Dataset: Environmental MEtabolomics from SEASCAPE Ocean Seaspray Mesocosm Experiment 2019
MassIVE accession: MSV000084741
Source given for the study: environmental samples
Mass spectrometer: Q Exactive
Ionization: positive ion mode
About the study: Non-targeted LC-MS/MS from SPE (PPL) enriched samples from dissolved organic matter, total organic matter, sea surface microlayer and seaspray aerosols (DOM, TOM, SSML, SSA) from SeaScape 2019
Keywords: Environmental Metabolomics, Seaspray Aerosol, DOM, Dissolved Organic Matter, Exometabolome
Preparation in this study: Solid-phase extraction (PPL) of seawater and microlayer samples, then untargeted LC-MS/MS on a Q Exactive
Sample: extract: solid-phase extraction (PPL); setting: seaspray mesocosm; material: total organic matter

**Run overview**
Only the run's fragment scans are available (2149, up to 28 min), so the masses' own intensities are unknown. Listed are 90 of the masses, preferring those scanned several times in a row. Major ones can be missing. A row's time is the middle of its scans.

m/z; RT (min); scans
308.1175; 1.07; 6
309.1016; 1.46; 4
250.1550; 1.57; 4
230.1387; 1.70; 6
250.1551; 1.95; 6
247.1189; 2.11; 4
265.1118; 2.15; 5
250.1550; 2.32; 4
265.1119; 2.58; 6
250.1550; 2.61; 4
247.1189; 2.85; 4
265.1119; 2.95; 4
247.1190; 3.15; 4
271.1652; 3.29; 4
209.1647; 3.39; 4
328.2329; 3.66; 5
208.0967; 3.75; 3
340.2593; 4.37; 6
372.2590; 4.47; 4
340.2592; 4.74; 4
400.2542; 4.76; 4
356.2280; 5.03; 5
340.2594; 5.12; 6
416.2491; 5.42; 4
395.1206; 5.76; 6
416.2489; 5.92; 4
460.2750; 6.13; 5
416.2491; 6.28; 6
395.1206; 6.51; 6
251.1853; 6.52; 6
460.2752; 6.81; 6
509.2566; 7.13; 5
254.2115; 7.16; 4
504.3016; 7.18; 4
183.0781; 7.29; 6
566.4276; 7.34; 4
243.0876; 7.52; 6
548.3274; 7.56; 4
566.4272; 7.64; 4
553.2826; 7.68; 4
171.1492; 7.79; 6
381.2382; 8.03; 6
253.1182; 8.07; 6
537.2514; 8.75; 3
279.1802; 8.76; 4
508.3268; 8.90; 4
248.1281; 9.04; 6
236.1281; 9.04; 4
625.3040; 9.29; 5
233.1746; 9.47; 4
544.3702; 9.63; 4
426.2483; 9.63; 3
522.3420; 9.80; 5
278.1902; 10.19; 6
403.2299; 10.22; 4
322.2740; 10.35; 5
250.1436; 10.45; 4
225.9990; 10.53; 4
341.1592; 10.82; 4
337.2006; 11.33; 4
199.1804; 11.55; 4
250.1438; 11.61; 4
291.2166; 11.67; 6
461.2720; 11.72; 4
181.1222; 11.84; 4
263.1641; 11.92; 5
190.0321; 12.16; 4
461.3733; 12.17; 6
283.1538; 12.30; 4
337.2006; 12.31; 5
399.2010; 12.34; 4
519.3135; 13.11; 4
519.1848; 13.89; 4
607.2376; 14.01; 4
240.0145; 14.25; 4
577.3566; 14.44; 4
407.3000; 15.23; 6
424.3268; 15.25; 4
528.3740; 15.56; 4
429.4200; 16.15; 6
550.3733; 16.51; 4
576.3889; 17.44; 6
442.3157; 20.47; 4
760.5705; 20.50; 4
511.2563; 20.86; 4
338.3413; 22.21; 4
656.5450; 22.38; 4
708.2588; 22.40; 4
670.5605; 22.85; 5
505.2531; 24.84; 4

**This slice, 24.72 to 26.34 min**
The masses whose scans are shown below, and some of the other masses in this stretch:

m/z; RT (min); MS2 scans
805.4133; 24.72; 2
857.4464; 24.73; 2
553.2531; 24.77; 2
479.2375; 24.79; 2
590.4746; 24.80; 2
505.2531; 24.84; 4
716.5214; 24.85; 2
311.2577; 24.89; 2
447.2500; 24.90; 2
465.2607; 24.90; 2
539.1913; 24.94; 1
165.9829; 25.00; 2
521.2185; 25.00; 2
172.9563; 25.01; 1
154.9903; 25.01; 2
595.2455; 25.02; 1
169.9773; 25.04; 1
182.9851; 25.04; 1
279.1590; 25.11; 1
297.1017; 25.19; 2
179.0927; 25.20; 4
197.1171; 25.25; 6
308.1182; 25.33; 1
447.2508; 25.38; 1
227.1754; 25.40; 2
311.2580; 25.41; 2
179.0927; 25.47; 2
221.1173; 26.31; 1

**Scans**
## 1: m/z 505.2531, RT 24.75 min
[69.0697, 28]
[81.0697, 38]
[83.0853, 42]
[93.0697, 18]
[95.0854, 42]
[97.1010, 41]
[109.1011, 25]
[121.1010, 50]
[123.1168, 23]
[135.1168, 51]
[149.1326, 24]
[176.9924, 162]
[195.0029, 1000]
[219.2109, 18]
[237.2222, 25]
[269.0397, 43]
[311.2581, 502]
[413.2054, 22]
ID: Lipid LPG 16:1 (C22H43O9P, [M+Na]+); chains and positions are not fixed. Estimated probability 0.96.
Peaks: 83.0853 C6H11+; 95.0854 C7H11+; 97.1010 C7H13+; 121.1010 C9H13+; 135.1168 C10H15+; 176.9924 C3H7NaO5P+; 195.0029 C3H9NaO6P+; 269.0397 C6H15NaO8P+; 311.2581 C19H35O3+

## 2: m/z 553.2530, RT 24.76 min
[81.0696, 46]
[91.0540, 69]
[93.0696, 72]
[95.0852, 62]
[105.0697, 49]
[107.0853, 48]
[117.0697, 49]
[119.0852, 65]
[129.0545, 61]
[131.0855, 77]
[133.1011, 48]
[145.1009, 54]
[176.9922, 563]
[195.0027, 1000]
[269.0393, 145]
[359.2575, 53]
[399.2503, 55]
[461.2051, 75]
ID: Probably LPG 20:5, C26H43O9P, as [M+Na]+. Estimated probability 0.83.
Peaks: 81.0696 C6H9+; 91.0540 C7H7+; 93.0696 C7H9+; 95.0852 C7H11+; 105.0697 C8H9+; 107.0853 C8H11+; 117.0697 C9H9+; 119.0852 C9H11+; 129.0545 C6H9O3+; 131.0855 C10H11+; 133.1011 C10H13+; 145.1009 C11H13+; 176.9922 C3H7NaO5P+; 195.0027 C3H9NaO6P+; 359.2575 C23H35O3+; 461.2051 C23H35NaO6P+ loss of C3H8O3

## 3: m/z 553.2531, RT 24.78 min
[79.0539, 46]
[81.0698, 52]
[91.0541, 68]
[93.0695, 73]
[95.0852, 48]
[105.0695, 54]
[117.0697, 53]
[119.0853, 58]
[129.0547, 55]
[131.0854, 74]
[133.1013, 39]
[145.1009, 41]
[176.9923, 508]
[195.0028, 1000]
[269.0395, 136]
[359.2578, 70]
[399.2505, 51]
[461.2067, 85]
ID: Probably LPG 20:5, C26H43O9P, as [M+Na]+. Estimated probability 0.83.
Peaks: 79.0539 C6H7+; 81.0698 C6H9+; 91.0541 C7H7+; 93.0695 C7H9+; 95.0852 C7H11+; 105.0695 C8H9+; 117.0697 C9H9+; 119.0853 C9H11+; 129.0547 C6H9O3+; 131.0854 C10H11+; 145.1009 C11H13+; 176.9923 C3H7NaO5P+; 195.0028 C3H9NaO6P+; 269.0395 C6H15NaO8P+; 359.2578 C23H35O3+

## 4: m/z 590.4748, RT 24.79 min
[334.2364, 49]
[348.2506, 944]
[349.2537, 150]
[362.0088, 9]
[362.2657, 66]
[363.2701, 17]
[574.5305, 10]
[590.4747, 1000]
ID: Likely formula C34H65NO5 ([M+Na]+, ion C34H65NNaO5+). Estimated probability 0.99. Class: Carboxylic acids and derivatives.
Peaks: 348.2506 C19H35NNaO3+; 362.2657 C20H37NNaO3+; 590.4747 precursor

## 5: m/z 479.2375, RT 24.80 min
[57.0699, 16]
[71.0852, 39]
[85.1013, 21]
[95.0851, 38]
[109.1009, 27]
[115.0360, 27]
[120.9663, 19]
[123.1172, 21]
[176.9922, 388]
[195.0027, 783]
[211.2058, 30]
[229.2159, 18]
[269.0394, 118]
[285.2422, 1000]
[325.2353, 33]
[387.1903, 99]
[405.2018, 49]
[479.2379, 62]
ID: Lipid LPG 14:0 (C20H41O9P, [M+Na]+); chains and positions are not fixed. Estimated probability 0.90.
Peaks: 176.9922 C3H7NaO5P+; 195.0027 C3H9NaO6P+; 269.0394 C6H15NaO8P+; 285.2422 C17H33O3+; 387.1903 C17H33NaO6P+ loss of C3H8O3; 479.2379 precursor

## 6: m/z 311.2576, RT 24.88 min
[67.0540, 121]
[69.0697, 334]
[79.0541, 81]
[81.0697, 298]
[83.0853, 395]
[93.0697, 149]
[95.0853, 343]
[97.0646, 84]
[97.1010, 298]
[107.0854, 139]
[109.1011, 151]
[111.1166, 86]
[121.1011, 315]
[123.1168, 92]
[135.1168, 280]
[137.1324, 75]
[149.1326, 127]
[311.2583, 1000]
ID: Ion formula C19H35O3+; adduct and structure open. Estimated probability 1.00.
Peaks: 67.0540 C5H7+; 69.0697 C5H9+; 79.0541 C6H7+; 81.0697 C6H9+; 83.0853 C6H11+; 93.0697 C7H9+; 95.0853 C7H11+; 97.0646 C6H9O+; 97.1010 C7H13+; 107.0854 C8H11+; 109.1011 C8H13+; 111.1166 C8H15+; 121.1011 C9H13+; 123.1168 C9H15+; 135.1168 C10H15+; 137.1324 C10H17+; 149.1326 C11H17+; 311.2583 precursor

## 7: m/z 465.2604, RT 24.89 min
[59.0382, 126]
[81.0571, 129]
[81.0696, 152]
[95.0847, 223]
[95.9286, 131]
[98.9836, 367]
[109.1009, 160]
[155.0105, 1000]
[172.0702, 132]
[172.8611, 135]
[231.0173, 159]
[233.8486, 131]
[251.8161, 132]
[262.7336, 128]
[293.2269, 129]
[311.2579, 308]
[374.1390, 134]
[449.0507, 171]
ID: By mass alone: 109.1009 C8H13+, 81.0696 C6H9+. No confident formula. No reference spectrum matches.

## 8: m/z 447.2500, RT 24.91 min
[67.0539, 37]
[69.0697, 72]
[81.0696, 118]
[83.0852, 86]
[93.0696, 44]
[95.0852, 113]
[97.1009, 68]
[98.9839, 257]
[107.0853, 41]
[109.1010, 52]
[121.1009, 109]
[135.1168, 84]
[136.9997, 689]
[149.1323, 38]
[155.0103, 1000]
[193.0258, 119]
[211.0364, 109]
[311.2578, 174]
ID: By mass alone: 135.1168 C10H15+, 121.1009 C9H13+, 109.1010 C8H13+, 97.1009 C7H13+, 95.0852 C7H11+, 83.0852 C6H11+, 81.0696 C6H9+, 69.0697 C5H9+. Ranked ion formulas (unconfirmed): C22H40O7P+ 0.40. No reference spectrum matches.

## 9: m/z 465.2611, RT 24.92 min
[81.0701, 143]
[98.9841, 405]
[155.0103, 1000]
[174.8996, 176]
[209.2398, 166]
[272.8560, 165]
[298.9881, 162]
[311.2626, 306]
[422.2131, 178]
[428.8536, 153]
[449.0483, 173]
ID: A weak lead: LPG 16:1, C22H43O9P, [M+H-H2O]+. Estimated probability 0.57.
Peaks: 81.0701 C6H9+; 98.9841 H4O4P+; 155.0103 C3H8O5P+

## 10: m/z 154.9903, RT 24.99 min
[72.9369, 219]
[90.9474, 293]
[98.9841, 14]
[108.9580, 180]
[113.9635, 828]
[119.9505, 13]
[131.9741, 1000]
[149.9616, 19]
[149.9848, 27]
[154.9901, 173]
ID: Likely inorganic or metal-containing ion. Estimated probability 0.80.

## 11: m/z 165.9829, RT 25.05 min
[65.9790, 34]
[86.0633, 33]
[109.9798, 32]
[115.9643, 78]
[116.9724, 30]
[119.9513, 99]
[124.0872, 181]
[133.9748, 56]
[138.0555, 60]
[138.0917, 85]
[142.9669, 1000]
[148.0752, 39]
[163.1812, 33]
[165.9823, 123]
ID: Likely inorganic or metal-containing ion. Estimated probability 0.80.

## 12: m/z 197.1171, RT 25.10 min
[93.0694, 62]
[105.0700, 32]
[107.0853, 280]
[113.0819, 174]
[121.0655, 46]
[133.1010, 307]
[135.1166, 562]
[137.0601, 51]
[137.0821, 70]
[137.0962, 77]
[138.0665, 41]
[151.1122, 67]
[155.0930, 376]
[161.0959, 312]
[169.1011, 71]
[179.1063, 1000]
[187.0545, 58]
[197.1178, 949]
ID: [M+H]+ of C11H16O3; best candidate, uncertain: Loliolide, CC1(C)CC(O)CC2(C)OC(=O)C=C12. Estimated probability 0.60.
Ranked candidates for C11H16O3 [M+H]+: Loliolide, CC1(C)CC(O)CC2(C)OC(=O)C=C12: 0.60; not listed: 0.40
Peaks: 93.0694 C7H9+; 107.0853 C8H11+ loss of C3H6O3; 121.0655 C8H9O+ loss of C3H8O2; 133.1010 C10H13+ loss of CH2O2 + H2O; 135.1166 C10H15+ loss of CH2O3; 137.0601 C8H9O2+ loss of C3H8O; 137.0962 C9H13O+ loss of C2H4O2; 151.1122 C10H15O+ loss of CH2O2; 161.0959 C11H13O+ loss of 2 H2O; 179.1063 C11H15O2+ loss of H2O; 197.1178 precursor

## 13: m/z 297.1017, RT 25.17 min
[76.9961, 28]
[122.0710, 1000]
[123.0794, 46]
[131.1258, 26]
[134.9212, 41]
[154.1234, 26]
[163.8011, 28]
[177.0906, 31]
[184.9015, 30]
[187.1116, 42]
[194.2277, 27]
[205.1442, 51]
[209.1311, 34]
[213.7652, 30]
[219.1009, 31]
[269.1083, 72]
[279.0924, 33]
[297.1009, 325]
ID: Ion formula probably C12H17N4O3S+. This scan alone may not settle the call. Estimated probability 0.75.
Peaks: 122.0710 C6H8N3+; 123.0794 C8H11O+; 205.1442 C11H17N4+ loss of CO3S; 297.1009 precursor

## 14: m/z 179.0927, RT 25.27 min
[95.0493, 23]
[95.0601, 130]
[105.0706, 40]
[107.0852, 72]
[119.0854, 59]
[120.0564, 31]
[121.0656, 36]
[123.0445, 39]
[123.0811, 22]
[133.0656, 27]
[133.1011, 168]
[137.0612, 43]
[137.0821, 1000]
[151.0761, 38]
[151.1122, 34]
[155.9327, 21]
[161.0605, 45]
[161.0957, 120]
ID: Ion formula probably C8H11N4O+. Estimated probability 0.82.
Peaks: 95.0601 C5H7N2+ loss of C3H4N2O; 137.0821 C6H9N4+ loss of C2H2O

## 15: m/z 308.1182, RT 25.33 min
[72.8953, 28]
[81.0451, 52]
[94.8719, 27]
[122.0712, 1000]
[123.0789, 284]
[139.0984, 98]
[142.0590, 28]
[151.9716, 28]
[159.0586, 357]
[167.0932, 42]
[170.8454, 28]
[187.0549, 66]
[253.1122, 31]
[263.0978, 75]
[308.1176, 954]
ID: Ion formula C13H18N5O2S+; adduct and structure open. Estimated probability 0.91.
Peaks: 81.0451 C4H5N2+; 122.0712 C6H8N3+; 123.0789 C6H9N3+•; 139.0984 C6H11N4+; 159.0586 C6H11N2OS+; 167.0932 C7H11N4O+; 308.1176 precursor

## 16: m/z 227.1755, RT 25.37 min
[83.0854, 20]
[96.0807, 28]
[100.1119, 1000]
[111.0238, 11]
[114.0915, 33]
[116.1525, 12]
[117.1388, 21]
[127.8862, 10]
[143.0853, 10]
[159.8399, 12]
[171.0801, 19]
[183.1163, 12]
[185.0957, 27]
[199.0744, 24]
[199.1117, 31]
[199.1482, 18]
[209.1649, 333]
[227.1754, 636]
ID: Likely formula C12H22N2O2 ([M+H]+, ion C12H23N2O2+). Estimated probability 0.82.
Ranked candidates for C12H22N2O2 [M+H]+: 1,8-diazacyclotetradecane-2,7-dione, O=C1CCCCC(=O)NCCCCCCN1: 0.37; not listed: 0.63
Peaks: 100.1119 C6H14N+; 209.1649 C12H21N2O+ loss of H2O; 227.1754 precursor

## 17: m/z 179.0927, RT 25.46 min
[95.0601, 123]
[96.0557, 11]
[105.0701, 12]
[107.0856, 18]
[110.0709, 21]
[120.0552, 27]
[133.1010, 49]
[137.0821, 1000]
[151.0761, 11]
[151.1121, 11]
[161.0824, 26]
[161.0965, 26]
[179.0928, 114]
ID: Ion formula C8H11N4O+; adduct and structure open. Estimated probability 1.00.
Peaks: 95.0601 C5H7N2+ loss of C3H4N2O; 137.0821 C6H9N4+ loss of C2H2O; 179.0928 precursor

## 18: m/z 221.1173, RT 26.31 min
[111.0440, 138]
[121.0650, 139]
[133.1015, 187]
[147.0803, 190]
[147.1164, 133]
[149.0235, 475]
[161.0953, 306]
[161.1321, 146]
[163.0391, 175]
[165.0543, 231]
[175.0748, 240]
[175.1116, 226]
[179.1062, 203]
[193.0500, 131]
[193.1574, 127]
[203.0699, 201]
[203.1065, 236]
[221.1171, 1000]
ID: Ion formula C13H17O3+; adduct and structure open. Estimated probability 1.00.
Peaks: 111.0440 C6H7O2+; 121.0650 C8H9O+; 133.1015 C10H13+ loss of C3H4O3; 147.0803 C10H11O+ loss of C3H6O2; 147.1164 C11H15+ loss of C2H2O3; 149.0235 C8H5O3+ loss of C5H12; 161.0953 C11H13O+ loss of C2H4O2; 163.0391 C9H7O3+ loss of C4H10; 165.0543 C9H9O3+ loss of C4H8; 175.0748 C11H11O2+ loss of C2H6O; 175.1116 C12H15O+ loss of CH2O2; 179.1062 C11H15O2+ loss of C2H2O; 203.1065 C13H15O2+ loss of H2O; 221.1171 precursor

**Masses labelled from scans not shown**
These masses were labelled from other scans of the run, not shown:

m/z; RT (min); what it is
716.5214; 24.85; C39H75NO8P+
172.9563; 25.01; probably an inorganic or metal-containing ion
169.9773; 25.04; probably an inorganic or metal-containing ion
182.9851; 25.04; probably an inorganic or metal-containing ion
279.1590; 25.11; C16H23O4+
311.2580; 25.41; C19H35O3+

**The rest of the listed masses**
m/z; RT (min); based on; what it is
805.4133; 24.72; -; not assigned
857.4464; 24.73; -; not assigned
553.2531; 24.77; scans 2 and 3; likely LPG 20:5, C26H43O9P [M+Na]+
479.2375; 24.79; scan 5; LPG 14:0, C20H41O9P [M+Na]+
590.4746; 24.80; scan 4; probably C34H65NO5 [M+Na]+
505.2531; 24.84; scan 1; LPG 16:1, C22H43O9P [M+Na]+
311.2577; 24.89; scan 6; C19H35O3+
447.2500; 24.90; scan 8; not assigned
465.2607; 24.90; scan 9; tentatively LPG 16:1, C22H43O9P [M+H-H2O]+
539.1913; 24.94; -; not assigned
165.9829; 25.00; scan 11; probably an inorganic or metal-containing ion
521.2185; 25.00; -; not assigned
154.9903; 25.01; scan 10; probably an inorganic or metal-containing ion
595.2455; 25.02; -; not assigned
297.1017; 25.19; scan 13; tentatively C12H17N4O3S+
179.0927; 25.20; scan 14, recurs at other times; tentatively C8H11N4O+ (perhaps background, or a peak's tail)
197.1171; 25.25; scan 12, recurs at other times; tentatively Loliolide, C11H16O3 [M+H]+ (perhaps background, or a peak's tail)
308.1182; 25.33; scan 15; C13H18N5O2S+
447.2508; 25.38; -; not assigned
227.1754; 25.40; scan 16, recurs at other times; probably C12H22N2O2 [M+H]+ (perhaps background, or a peak's tail)
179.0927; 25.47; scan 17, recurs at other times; C8H11N4O+ (perhaps background, or a peak's tail)
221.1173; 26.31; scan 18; C13H17O3+